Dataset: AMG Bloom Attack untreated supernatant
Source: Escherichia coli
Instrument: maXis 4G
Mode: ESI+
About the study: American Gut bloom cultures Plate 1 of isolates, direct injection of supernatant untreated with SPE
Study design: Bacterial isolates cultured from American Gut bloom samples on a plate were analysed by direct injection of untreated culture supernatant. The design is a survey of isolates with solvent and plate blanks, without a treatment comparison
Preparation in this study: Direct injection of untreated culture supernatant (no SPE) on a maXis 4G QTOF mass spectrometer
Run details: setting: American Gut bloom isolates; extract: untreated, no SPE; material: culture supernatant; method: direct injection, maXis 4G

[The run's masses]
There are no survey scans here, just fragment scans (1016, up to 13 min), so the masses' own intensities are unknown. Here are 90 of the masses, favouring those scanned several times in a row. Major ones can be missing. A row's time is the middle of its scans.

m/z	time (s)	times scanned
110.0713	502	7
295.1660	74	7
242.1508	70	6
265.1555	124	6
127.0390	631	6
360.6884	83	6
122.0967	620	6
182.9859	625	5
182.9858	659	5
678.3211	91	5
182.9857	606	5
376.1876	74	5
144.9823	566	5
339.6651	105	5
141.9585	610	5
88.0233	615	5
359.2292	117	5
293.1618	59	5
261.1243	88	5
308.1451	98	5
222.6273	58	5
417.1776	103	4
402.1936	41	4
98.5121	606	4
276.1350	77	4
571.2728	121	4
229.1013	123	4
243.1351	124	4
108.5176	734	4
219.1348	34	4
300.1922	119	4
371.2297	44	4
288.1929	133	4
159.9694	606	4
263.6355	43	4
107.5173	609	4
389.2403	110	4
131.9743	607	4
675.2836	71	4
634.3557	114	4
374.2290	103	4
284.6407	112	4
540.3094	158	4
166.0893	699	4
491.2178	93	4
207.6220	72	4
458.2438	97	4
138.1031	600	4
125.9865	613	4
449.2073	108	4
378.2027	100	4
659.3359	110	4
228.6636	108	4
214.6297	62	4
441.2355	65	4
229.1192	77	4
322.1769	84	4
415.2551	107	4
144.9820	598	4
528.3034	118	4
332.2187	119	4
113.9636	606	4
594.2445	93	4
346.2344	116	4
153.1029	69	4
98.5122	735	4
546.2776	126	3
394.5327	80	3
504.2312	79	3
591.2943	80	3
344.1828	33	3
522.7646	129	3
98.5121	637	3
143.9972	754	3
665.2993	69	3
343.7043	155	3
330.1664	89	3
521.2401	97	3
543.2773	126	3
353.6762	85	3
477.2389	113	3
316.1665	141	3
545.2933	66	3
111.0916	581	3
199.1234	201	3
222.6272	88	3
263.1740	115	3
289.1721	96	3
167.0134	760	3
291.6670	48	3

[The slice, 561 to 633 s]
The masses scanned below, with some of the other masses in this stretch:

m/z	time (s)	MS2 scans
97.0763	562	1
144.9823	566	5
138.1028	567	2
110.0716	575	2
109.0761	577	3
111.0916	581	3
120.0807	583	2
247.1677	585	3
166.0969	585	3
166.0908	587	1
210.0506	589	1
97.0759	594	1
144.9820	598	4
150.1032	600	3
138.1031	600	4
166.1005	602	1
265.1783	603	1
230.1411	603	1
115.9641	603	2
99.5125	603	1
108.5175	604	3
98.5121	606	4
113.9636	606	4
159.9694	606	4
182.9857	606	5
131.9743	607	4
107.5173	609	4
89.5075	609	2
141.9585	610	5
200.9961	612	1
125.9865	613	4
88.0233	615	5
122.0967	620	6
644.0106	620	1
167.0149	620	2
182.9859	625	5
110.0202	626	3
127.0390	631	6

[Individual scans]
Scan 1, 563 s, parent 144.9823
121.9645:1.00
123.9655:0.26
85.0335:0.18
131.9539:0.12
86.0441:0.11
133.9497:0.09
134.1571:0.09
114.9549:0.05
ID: Ion formula probably C2H7ClO3P+. This scan alone may not settle the call. Some main peaks are unassigned, so the spectrum may be mixed.

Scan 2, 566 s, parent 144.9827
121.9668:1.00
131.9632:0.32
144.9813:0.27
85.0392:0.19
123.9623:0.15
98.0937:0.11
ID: Ion formula probably C5H2N2NaS+. Some main peaks are unassigned, so the spectrum may be mixed.

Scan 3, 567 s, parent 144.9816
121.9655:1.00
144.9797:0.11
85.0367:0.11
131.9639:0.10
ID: Ion formula probably C2H7ClO3P+. This scan alone may not settle the call. Some main peaks are unassigned, so the spectrum may be mixed.

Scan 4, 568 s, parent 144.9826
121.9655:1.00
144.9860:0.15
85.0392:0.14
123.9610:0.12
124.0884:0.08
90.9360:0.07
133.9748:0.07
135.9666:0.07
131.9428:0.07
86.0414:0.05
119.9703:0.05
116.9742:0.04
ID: Ion formula probably C5H2N2NaS+. Some main peaks are unassigned, so the spectrum may be mixed.

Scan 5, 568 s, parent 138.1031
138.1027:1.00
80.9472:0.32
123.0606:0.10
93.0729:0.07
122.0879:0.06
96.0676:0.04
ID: C7H12N3+; most likely C7H11N3 as [M+H]+. No structure assigned.

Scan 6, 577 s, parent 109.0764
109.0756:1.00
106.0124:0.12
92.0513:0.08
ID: The ion is C6H9N2+. This scan alone may not settle the call.

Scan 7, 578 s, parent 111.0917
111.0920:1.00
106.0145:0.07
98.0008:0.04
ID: Ion formula probably C6H11N2+.

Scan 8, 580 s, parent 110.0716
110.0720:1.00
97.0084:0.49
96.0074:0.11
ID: The ion is C5H8N3+. This scan alone may not settle the call.

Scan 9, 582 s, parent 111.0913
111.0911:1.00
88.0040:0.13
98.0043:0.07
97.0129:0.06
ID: The ion is C6H11N2+. This scan alone may not settle the call.

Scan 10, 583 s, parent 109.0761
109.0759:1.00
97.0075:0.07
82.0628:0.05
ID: Ion formula probably C6H9N2+. This scan alone may not settle the call.

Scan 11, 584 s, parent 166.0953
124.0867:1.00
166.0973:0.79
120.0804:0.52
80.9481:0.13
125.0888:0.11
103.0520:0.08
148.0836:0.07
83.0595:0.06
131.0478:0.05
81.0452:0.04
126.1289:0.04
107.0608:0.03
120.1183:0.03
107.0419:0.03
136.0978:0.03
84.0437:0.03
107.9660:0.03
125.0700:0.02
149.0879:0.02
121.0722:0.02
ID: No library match. Formula: undetermined. Low-mass fragments fit 124.0867 C6H10N3+, 120.0804 C8H10N+.

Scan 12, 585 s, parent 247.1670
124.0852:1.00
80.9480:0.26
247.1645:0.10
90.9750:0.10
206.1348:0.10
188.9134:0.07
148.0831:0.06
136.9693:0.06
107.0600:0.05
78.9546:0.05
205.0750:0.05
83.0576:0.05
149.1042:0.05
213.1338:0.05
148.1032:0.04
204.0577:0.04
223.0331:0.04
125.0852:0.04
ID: Ion formula probably C12H19N6+. This scan alone may not settle the call. Some main peaks are unassigned, so the spectrum may be mixed.

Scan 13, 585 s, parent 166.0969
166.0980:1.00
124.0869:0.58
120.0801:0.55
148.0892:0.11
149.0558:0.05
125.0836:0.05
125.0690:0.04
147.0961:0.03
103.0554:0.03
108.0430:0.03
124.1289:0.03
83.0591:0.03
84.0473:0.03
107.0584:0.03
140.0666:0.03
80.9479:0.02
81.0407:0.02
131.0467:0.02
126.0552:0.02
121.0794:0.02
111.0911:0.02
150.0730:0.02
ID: Ion formula probably C8H12N3O+. This scan alone may not settle the call.

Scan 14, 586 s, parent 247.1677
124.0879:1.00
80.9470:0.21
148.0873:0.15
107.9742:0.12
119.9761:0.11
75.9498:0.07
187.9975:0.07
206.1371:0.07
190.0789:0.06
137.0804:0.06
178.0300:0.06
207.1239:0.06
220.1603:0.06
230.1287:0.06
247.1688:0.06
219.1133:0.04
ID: Ion formula probably C12H19N6+. This scan alone may not settle the call. (p = 0.90).
Assigned peaks: m/z 124.0879 C6H10N3+ | m/z 148.0873 C8H10N3+ loss of C4H9N3 | m/z 247.1688 precursor

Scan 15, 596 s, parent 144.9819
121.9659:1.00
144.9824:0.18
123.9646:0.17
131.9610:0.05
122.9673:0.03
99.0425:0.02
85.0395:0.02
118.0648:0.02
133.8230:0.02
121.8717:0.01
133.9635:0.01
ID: Reads as inorganic or metal-containing ion. (p = 0.80)

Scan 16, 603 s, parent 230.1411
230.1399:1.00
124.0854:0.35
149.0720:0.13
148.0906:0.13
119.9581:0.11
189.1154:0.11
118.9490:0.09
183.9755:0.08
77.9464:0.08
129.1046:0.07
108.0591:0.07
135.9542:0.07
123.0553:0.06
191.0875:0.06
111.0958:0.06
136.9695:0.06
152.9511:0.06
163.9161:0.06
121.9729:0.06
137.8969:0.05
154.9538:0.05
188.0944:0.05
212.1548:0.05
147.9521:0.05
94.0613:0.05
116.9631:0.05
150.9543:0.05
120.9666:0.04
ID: Ion formula probably C12H16N5+. The call may need more than this one scan.

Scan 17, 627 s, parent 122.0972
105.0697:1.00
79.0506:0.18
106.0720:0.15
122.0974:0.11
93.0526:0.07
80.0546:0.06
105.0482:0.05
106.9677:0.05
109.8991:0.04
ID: The ion is C8H12N+. This scan alone may not settle the call. (p = 0.96).
Assigned peaks: m/z 105.0697 C8H9+ loss of NH3 | m/z 122.0974 precursor

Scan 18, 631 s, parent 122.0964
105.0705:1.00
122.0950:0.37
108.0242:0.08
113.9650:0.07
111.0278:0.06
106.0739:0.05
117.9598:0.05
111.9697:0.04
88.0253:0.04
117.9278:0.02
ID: The ion is C8H12N+. This scan alone may not settle the call. (p = 0.97).
Assigned peaks: m/z 105.0705 C8H9+ loss of NH3

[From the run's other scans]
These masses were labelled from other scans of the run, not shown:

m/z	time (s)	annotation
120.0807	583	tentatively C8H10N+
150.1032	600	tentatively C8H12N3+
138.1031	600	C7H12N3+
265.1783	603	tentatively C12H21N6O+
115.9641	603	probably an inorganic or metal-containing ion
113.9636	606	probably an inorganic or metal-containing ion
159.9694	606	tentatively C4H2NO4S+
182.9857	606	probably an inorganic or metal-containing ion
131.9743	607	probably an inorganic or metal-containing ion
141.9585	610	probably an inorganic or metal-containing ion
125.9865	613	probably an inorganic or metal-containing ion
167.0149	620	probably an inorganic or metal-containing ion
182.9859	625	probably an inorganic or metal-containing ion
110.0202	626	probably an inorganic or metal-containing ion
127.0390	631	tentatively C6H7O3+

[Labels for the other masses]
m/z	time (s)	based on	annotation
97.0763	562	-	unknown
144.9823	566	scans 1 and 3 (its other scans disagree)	tentatively C2H7ClO3P+ (the spectrum may be mixed)
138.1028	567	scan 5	probably C7H11N3 [M+H]+
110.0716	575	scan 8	probably C5H8N3+
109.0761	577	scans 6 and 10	probably C6H9N2+
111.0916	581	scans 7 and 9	tentatively C6H11N2+
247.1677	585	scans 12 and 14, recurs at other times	tentatively C12H19N6+ (the spectrum may be mixed) (perhaps background, or a peak's tail)
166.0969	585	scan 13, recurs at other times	tentatively C8H12N3O+ (perhaps background, or a peak's tail)
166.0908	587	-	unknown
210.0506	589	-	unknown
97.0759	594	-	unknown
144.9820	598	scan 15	probably an inorganic or metal-containing ion
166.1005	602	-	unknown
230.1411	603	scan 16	tentatively C12H16N5+
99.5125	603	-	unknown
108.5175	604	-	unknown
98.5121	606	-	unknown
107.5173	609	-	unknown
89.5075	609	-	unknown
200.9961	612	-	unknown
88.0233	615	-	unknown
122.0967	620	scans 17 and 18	probably C8H12N+
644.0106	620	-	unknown